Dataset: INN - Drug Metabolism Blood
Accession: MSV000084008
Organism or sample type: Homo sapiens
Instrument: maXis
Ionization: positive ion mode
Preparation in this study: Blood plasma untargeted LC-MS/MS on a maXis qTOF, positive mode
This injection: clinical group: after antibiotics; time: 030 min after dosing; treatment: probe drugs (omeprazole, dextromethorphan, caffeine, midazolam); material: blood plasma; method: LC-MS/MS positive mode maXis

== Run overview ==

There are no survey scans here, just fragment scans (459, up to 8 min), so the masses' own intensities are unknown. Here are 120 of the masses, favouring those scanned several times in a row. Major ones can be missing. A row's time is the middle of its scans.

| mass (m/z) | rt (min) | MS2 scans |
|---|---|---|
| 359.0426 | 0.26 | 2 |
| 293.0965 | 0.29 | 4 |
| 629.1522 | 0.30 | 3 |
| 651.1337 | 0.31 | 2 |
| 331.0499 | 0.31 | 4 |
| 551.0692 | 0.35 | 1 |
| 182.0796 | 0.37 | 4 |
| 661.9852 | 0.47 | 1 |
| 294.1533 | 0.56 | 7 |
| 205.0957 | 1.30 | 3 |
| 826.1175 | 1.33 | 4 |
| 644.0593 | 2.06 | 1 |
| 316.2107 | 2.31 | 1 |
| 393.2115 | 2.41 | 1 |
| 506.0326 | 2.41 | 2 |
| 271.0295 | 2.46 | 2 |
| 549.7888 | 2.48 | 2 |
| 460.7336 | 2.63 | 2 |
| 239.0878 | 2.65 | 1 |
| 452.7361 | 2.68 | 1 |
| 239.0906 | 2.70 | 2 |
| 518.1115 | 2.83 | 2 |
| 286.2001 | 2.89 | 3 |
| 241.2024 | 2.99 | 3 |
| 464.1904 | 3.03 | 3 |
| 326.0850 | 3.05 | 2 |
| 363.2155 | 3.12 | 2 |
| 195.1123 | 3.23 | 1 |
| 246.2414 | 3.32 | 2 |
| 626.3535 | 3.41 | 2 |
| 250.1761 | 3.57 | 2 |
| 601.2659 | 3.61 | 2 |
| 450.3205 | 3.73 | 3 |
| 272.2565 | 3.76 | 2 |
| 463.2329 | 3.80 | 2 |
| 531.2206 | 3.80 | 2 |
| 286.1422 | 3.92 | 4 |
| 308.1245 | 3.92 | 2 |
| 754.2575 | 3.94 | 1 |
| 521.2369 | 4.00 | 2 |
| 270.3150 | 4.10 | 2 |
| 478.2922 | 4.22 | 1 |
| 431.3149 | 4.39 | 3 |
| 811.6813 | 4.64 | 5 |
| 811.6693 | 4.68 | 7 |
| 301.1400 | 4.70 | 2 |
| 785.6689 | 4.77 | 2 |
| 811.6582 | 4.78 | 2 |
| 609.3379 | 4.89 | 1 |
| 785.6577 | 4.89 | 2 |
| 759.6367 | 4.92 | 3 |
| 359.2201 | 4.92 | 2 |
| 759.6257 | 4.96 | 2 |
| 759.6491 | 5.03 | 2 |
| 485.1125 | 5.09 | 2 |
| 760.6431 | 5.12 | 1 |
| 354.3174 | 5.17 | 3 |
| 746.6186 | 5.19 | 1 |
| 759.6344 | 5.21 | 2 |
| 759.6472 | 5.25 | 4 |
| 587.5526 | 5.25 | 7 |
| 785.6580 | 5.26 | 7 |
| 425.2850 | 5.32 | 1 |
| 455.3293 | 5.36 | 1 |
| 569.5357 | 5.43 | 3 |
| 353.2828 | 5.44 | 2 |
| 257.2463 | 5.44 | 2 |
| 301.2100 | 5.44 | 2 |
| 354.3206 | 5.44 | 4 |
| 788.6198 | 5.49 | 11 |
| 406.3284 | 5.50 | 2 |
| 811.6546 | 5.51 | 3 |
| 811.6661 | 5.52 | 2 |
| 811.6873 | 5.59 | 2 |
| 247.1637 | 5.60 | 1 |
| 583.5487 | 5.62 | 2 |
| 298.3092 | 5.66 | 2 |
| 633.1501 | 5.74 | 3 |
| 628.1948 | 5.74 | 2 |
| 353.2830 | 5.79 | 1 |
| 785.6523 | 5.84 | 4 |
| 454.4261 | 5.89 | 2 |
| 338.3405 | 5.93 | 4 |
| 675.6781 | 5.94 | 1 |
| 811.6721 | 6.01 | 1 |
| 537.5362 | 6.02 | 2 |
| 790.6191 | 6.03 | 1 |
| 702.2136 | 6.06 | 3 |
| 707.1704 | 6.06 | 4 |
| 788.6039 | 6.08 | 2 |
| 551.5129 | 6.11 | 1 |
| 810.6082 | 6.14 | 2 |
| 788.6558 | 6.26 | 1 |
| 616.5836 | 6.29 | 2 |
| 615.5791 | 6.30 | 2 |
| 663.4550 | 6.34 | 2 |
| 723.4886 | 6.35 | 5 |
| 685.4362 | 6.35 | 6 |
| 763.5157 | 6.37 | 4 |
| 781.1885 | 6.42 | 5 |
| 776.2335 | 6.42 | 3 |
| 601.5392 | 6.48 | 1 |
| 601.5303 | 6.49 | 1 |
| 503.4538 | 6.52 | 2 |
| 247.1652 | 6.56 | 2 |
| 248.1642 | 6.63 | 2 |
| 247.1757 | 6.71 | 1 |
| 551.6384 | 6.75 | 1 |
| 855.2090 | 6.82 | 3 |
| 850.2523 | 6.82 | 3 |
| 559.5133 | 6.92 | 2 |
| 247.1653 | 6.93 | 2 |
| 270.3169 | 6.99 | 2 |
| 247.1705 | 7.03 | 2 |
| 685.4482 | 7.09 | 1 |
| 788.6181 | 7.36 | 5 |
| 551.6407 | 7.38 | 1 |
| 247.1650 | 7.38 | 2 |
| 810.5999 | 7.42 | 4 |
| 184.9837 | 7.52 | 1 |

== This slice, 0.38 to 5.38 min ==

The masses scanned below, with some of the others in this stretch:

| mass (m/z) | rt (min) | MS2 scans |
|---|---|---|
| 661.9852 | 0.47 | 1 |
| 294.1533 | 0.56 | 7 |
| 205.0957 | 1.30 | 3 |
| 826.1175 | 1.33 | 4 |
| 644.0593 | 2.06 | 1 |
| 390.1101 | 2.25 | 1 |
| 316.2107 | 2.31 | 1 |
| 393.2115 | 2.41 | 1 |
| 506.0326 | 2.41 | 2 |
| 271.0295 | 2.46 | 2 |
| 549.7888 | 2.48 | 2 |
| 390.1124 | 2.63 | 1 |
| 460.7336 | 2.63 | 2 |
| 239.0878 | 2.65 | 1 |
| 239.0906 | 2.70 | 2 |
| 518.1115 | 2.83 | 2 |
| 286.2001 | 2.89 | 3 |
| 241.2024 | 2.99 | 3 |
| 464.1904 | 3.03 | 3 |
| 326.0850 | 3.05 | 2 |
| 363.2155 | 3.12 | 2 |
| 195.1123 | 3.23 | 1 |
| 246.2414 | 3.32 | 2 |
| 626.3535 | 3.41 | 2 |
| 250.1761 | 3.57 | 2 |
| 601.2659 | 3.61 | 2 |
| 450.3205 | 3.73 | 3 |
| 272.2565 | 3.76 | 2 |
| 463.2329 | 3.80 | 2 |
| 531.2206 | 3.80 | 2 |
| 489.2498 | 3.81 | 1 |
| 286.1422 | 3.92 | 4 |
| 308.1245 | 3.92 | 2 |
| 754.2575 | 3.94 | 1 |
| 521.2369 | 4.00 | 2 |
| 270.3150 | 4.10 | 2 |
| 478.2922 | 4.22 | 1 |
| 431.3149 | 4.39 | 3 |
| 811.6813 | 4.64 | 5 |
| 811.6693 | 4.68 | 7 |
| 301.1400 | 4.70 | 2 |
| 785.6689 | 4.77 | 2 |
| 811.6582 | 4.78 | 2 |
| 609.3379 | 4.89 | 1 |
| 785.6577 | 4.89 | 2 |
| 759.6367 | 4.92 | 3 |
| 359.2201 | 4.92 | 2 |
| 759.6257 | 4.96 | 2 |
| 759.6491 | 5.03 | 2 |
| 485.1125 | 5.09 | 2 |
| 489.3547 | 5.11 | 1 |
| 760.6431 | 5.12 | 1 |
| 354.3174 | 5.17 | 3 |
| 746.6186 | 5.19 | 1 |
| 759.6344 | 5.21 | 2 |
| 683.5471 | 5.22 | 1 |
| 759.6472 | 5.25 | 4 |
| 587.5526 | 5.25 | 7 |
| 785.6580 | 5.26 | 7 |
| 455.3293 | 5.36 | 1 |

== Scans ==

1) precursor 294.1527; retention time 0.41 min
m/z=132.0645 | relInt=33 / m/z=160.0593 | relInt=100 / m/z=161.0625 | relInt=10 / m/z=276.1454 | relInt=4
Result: Likely formula C12H23NO7 ([M+H]+, ion C12H24NO7+).
Peak formulas, by exact mass: 132.0645 C5H10NO3+; 160.0593 C6H10NO4+; 276.1454 C12H22NO6+

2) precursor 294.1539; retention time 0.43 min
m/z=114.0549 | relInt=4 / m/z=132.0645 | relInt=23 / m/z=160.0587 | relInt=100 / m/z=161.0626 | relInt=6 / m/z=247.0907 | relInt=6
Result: Likely formula C12H23NO7 ([M+H]+, ion C12H24NO7+).
Peak formulas, by exact mass: 114.0549 C5H8NO2+; 132.0645 C5H10NO3+; 160.0587 C6H10NO4+

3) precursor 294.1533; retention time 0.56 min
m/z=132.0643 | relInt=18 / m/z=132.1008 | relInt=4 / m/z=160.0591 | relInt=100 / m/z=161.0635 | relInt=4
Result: Likely formula C12H23NO7 ([M+H]+, ion C12H24NO7+).
Peak formulas, by exact mass: 132.0643 C5H10NO3+; 132.1008 C6H14NO2+; 160.0591 C6H10NO4+

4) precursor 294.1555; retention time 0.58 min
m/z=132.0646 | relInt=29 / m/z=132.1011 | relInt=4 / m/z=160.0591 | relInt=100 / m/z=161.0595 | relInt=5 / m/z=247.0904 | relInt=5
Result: Likely formula C12H23NO7 ([M+H]+, ion C12H24NO7+). Likely class: Carboxylic acids and derivatives.
Peak formulas, by exact mass: 132.0646 C5H10NO3+; 132.1011 C6H14NO2+; 160.0591 C6H10NO4+

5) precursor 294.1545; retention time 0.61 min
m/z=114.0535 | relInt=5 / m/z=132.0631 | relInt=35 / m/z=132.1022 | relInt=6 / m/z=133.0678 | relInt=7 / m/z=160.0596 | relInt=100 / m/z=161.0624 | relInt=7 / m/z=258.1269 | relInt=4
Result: Tentatively CC(C)CC(NC(C=O)C(O)C(O)C(O)CO)C(=O)O or a related isomer (C12H23NO7, [M+H]+). This scan alone may not settle the call.
Peak formulas, by exact mass: 114.0535 C5H8NO2+; 132.1022 C6H14NO2+; 160.0596 C6H10NO4+

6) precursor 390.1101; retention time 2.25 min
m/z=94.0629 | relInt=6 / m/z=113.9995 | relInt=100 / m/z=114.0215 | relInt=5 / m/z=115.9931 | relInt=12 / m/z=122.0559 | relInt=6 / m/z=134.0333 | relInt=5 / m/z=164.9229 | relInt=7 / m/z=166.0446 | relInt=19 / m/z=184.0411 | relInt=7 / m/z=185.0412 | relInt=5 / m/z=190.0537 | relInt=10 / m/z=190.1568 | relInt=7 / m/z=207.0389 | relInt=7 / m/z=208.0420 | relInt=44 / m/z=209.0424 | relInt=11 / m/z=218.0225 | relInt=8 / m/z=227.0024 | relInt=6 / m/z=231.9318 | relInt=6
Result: [M+H]+ of C18H19N3O5S; probably cefprozil, CC=CC1=C(C(=O)O)N2C(=O)C(NC(=O)C(N)c3ccc(O)cc3)C2SC1 or a near isomer.
Peak formulas, by exact mass: 113.9995 C4H4NOS+; 134.0333 C6H4N3O+; 185.0412 C12H9S+; 190.0537 C7H12NO3S+; 207.0389 C9H7N2O4+; 208.0420 C10H10NO2S+; 218.0225 C6H8N3O4S+; 227.0024 C9H7O5S+

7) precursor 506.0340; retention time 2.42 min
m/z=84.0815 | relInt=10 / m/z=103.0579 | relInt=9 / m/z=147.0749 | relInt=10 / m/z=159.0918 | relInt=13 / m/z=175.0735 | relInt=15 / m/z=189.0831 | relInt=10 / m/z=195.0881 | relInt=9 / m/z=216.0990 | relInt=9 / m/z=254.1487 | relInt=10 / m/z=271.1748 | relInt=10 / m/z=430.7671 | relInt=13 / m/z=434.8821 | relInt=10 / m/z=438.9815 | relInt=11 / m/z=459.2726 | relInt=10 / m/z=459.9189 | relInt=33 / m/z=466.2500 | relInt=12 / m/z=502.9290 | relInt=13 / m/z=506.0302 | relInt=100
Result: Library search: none. No formula scored well. Small ions: 147.0749 C5H11N2O3+, 84.0815 C5H10N+. Often a marker: 84.0815 (lysine or pipecolate immonium); isomers are possible.

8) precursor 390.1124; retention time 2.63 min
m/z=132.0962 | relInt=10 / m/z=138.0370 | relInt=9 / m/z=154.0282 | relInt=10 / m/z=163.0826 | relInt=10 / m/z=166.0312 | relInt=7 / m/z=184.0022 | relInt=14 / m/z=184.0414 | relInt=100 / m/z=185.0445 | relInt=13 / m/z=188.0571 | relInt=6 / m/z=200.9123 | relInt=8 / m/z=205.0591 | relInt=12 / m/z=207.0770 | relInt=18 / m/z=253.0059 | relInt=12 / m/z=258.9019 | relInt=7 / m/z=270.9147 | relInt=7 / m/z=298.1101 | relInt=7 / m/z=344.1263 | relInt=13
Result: [M+H]+ of C18H19N3O5S; probably cefprozil, CC=CC1=C(C(=O)O)N2C(=O)C(NC(=O)C(N)c3ccc(O)cc3)C2SC1 or a near isomer.
Peak formulas, by exact mass: 138.0370 C7H8NS+; 166.0312 C8H8NOS+; 188.0571 C7H10NO5+; 205.0591 C10H9N2O3+; 207.0770 C10H11N2O3+; 344.1263 C17H18N3O5+

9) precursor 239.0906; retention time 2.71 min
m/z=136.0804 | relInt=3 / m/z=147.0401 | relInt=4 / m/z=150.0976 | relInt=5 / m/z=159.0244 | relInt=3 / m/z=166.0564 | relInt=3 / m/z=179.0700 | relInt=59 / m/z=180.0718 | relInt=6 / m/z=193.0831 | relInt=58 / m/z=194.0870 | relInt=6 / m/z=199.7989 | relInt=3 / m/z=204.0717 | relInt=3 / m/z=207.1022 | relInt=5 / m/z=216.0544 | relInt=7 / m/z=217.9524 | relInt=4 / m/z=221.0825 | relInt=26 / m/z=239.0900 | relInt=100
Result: Likely formula C12H14O5 ([M+H]+, ion C12H15O5+). This scan alone may not settle the call.
Peak formulas, by exact mass: 179.0700 C10H11O3+; 221.0825 C12H13O4+; 239.0900 precursor
Ranked candidates for C12H14O5 [M+H]+: 19% 3-carboxy-4-methyl-5-propylene-2-furanpropanoic acid, CC=Cc1oc(CCC(=O)O)c(C(=O)O)c1C; 4% 3,4-dimethyl-5-carboxyethyl-2-furanacrylic acid, Cc1c(C=CC(=O)O)oc(CCC(=O)O)c1C; 77% not listed

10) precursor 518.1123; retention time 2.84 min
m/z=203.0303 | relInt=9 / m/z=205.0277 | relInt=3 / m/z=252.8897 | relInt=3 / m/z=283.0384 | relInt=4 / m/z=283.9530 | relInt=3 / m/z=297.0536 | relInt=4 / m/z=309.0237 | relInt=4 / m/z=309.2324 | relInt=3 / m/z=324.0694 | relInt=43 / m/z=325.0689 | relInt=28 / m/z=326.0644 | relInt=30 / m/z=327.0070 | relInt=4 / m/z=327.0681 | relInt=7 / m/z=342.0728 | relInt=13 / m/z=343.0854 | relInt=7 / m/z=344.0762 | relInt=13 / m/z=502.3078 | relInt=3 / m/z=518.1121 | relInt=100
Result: [M+H]+ of C24H21ClFN3O7; probably 1-hydroxymidazolam beta-glucuronide, O=C(O)C1OC(OCc2ncc3n2-c2ccc(Cl)cc2C(c2ccccc2F)=NC3)C(O)C(O)C1O or a near isomer. Likely class: Benzodiazepines.

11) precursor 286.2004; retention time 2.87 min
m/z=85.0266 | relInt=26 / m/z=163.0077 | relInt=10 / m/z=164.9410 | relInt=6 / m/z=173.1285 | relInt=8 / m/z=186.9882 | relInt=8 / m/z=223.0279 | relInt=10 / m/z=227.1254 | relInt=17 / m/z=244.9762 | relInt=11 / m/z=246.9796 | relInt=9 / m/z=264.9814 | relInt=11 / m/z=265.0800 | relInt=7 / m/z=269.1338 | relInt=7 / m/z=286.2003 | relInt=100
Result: Ion formula C15H28NO4+; adduct and structure open. This scan alone may not settle the call.

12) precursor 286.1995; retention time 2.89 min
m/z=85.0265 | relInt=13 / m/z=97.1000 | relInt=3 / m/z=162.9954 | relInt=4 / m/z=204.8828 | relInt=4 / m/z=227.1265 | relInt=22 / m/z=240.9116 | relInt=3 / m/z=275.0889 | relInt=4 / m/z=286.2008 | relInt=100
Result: Best ion formula, uncertain: C15H28NO4+.
Peak formulas, by exact mass: 85.0265 C4H5O2+; 97.1000 C7H13+; 227.1265 C12H19O4+; 286.2008 precursor

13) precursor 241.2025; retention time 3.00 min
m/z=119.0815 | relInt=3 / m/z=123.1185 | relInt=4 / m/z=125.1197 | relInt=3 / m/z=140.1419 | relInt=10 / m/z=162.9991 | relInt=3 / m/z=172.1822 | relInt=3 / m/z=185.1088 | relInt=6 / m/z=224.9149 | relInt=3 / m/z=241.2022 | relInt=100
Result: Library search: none. No formula scored well. Small ions: 172.1822 C9H22N3+, 140.1419 C9H18N+, 123.1185 C9H15+.

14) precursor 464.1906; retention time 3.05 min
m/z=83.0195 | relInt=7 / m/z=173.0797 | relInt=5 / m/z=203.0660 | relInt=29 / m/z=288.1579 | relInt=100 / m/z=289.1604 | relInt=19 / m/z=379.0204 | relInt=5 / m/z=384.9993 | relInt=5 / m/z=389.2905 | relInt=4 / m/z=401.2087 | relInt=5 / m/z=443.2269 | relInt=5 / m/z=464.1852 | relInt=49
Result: Likely formula C23H29NO9 ([M+H]+, ion C23H30NO9+). This scan alone may not settle the call.
Peak formulas, by exact mass: 173.0797 C8H13O4+; 288.1579 C17H22NO3+
Ranked candidates for C23H29NO9 [M+H]+: 19% COc1cc(C=CC=CC(=O)N2CCCCC2)ccc1OC1OC(C(=O)O)C(O)C(O)C1O (in silico); 3% COc1ccc(C=CC=CC(=O)N2CCCCC2)cc1OC1OC(C(=O)O)C(O)C(O)C1O (in silico); 78% not listed

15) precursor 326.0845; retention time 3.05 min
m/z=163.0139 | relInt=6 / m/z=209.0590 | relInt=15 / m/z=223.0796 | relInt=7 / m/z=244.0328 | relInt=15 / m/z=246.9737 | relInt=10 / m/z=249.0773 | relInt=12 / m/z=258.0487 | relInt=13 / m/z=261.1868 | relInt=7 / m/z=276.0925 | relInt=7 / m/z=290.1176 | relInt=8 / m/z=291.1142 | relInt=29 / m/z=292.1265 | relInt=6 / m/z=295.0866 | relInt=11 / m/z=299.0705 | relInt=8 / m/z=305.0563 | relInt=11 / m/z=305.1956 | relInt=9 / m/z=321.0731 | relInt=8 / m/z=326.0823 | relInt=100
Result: [M+H]+ of C18H13ClFN3; best candidate, uncertain: Midazolam, Cc1ncc2n1-c1ccc(Cl)cc1C(c1ccccc1F)=NC2.

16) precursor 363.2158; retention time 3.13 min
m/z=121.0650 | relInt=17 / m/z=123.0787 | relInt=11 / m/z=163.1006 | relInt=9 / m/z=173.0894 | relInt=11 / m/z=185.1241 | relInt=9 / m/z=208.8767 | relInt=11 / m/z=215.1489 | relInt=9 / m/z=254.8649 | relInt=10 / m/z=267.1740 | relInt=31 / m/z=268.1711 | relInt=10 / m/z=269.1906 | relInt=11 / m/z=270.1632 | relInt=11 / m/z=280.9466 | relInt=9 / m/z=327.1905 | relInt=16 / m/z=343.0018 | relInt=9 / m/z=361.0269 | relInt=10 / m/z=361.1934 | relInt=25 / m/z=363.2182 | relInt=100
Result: Best ion formula, uncertain: C21H31O5+.

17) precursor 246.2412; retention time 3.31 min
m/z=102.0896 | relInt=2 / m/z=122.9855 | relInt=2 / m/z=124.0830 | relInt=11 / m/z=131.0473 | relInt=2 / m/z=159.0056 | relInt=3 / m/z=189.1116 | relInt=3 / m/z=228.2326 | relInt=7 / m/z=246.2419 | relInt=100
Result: Best ion formula, uncertain: C14H32NO2+. This scan alone may not settle the call.

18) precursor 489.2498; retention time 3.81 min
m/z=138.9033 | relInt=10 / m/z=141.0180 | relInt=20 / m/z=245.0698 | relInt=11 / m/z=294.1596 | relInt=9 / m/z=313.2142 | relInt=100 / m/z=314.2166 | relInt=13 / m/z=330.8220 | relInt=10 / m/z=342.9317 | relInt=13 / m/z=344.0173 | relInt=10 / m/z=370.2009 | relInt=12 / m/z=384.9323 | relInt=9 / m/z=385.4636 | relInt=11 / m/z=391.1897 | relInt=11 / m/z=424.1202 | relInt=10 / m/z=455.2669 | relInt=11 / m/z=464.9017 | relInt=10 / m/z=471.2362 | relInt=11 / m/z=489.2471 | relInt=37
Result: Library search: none. Formula candidates: C28H33N4O4+, score 0.11. Precursor loses H2O to 471.2362, C6H8O6 to 313.2142.

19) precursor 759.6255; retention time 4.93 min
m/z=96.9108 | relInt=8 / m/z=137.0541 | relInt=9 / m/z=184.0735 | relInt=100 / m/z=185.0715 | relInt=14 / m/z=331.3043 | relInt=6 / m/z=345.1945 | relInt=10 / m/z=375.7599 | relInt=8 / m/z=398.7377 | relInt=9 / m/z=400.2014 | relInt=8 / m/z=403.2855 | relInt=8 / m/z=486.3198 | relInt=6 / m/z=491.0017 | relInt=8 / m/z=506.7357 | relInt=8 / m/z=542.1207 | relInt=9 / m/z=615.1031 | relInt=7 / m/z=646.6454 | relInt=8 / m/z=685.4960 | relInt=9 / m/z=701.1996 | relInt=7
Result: Best ion formula, uncertain: C43H86N2O6P+. The selected precursor is its M+2 isotope peak.

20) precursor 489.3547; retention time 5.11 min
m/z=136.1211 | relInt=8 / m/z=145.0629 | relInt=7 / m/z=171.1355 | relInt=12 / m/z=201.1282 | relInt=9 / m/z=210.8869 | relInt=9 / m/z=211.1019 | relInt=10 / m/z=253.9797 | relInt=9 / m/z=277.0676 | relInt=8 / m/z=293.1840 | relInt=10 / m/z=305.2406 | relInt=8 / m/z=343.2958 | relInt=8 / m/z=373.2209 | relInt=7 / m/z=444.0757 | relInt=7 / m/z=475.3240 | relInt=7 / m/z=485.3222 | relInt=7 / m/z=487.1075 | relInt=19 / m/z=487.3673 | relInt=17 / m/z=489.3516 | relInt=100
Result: Best ion formula, uncertain: C30H49O5+. This scan alone may not settle the call.

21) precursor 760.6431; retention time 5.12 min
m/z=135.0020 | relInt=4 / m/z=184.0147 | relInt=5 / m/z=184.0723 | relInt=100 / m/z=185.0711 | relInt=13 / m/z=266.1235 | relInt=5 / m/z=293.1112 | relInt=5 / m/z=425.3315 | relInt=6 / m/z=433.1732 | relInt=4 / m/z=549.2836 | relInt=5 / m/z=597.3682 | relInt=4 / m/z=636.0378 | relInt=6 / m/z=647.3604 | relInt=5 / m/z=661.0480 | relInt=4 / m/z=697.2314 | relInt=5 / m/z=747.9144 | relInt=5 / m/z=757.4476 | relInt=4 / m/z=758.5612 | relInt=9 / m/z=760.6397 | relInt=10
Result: Probably SM 38:1;O2, C43H87N2O6P, as [M+H]+. The selected precursor is its M+1 isotope peak.

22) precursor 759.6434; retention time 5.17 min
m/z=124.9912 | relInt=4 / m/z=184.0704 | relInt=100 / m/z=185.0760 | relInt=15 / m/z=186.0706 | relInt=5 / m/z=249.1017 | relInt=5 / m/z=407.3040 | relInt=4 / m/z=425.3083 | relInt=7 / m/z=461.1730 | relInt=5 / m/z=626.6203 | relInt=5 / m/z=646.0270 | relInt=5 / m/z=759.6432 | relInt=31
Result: Ion formula C43H88N2O6P+; adduct and structure open. This scan alone may not settle the call.

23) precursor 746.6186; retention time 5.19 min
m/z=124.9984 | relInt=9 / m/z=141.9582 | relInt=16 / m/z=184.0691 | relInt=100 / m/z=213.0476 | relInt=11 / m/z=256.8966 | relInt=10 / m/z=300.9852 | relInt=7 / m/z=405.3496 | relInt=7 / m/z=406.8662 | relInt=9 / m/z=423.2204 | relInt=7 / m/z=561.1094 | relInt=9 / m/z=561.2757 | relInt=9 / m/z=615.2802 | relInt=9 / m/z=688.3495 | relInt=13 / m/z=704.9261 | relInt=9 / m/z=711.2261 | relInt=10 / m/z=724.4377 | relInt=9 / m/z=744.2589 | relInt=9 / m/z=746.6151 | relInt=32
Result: Best ion formula, uncertain: C41H85N3O6P+. Another ion of the same compound would help confirm this.

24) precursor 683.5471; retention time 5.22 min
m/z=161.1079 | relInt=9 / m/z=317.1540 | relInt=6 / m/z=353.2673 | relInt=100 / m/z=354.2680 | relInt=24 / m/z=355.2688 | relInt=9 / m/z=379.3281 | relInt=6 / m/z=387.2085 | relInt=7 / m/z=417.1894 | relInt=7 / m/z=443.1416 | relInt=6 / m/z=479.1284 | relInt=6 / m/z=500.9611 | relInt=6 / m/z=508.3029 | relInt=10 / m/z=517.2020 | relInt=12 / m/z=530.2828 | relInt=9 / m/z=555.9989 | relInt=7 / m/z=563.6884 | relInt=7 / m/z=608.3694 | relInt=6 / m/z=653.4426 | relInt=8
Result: Best ion formula, uncertain: C38H76NaO8+. This scan alone may not settle the call.

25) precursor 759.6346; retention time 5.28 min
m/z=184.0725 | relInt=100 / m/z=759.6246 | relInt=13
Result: sphingomyelin; SM 38:1;O2; C43H87N2O6P; [M+H]+.
Peak formulas, by exact mass: 184.0725 C5H15NO4P+

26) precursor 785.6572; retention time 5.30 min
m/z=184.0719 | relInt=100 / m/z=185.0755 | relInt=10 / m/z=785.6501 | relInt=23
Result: sphingomyelin; SM 40:2;O2; C45H89N2O6P; [M+H]+.
Peak formulas, by exact mass: 184.0719 C5H15NO4P+; 785.6501 precursor

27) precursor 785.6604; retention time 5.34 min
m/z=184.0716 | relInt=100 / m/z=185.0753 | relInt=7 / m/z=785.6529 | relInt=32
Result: Lipid SM 40:2;O2 (C45H89N2O6P, [M+H]+); chains and positions are not fixed.
Peak formulas, by exact mass: 184.0716 C5H15NO4P+; 785.6529 precursor

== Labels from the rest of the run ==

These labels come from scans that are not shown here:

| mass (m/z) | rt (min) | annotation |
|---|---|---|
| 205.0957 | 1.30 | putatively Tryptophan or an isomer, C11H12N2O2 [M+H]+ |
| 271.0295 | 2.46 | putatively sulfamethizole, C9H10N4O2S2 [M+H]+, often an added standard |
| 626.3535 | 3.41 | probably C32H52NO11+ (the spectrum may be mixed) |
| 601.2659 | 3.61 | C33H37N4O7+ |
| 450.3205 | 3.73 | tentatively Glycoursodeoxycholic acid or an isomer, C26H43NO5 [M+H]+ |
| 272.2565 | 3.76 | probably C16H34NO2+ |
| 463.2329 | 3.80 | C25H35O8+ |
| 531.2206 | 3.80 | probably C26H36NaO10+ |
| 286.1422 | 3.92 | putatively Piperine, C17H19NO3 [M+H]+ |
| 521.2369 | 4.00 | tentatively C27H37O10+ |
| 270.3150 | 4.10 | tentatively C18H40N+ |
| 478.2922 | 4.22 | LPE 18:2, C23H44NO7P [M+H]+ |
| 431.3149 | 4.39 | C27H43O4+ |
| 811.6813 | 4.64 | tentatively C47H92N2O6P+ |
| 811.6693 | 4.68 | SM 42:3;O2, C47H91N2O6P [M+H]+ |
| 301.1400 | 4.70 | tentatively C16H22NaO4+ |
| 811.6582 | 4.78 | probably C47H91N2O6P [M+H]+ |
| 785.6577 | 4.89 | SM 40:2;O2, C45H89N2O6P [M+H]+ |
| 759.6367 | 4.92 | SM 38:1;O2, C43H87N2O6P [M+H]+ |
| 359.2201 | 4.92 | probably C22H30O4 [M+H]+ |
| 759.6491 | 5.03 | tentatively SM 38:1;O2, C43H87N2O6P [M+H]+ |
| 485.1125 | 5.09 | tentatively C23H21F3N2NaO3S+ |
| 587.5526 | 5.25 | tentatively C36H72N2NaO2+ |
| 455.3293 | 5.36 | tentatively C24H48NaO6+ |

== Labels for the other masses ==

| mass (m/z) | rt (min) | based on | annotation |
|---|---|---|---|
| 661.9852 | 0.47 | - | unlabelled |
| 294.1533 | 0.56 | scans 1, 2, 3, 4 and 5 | tentatively CC(C)CC(NC(C=O)C(O)C(O)C(O)CO)C(=O)O or an isomer, C12H23NO7 [M+H]+ |
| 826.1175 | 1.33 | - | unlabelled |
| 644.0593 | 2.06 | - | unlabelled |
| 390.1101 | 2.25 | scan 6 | likely cefprozil or an isomer, C18H19N3O5S [M+H]+ |
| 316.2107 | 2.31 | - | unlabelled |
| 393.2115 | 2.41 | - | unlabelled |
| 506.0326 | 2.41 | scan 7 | unlabelled |
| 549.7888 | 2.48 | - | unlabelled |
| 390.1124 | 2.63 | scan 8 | likely cefprozil or an isomer, C18H19N3O5S [M+H]+ |
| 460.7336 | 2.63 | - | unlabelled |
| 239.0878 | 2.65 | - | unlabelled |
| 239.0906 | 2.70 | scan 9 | probably C12H14O5 [M+H]+ |
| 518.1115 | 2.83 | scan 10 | likely 1-hydroxymidazolam beta-glucuronide or an isomer, C24H21ClFN3O7 [M+H]+ |
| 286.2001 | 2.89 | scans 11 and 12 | probably C15H28NO4+ |
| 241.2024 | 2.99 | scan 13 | unlabelled |
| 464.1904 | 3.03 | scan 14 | probably C23H29NO9 [M+H]+ |
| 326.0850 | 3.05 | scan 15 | tentatively Midazolam, C18H13ClFN3 [M+H]+ |
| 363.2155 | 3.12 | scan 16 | tentatively C21H31O5+ |
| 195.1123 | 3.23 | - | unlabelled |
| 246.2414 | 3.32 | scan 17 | tentatively C14H32NO2+ |
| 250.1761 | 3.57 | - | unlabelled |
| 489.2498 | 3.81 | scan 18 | unlabelled |
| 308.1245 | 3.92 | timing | probably [M+Na]+ of the molecule that gives 286.1422 (putatively Piperine) |
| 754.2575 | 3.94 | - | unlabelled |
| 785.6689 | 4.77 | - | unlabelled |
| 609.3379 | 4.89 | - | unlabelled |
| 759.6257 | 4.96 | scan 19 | perhaps an isotope peak of C43H86N2O6P+ |
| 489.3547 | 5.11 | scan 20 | tentatively C30H49O5+ |
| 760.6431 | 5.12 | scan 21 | perhaps an isotope peak of C43H88N2O6P+ |
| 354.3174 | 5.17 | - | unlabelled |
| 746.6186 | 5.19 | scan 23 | tentatively C41H85N3O6P+ |
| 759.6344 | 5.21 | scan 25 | SM 38:1;O2, C43H87N2O6P [M+H]+ |
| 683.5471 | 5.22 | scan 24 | tentatively C38H76NaO8+ |
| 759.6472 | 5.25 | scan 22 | probably C43H88N2O6P+ |
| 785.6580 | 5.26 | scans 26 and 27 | SM 40:2;O2, C45H89N2O6P [M+H]+ |

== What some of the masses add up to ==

- At 3.92 min, 2 masses probably come from one molecule, putatively Piperine (C17H19NO3): 286.1422 [M+H]+ and 308.1245 [M+Na]+.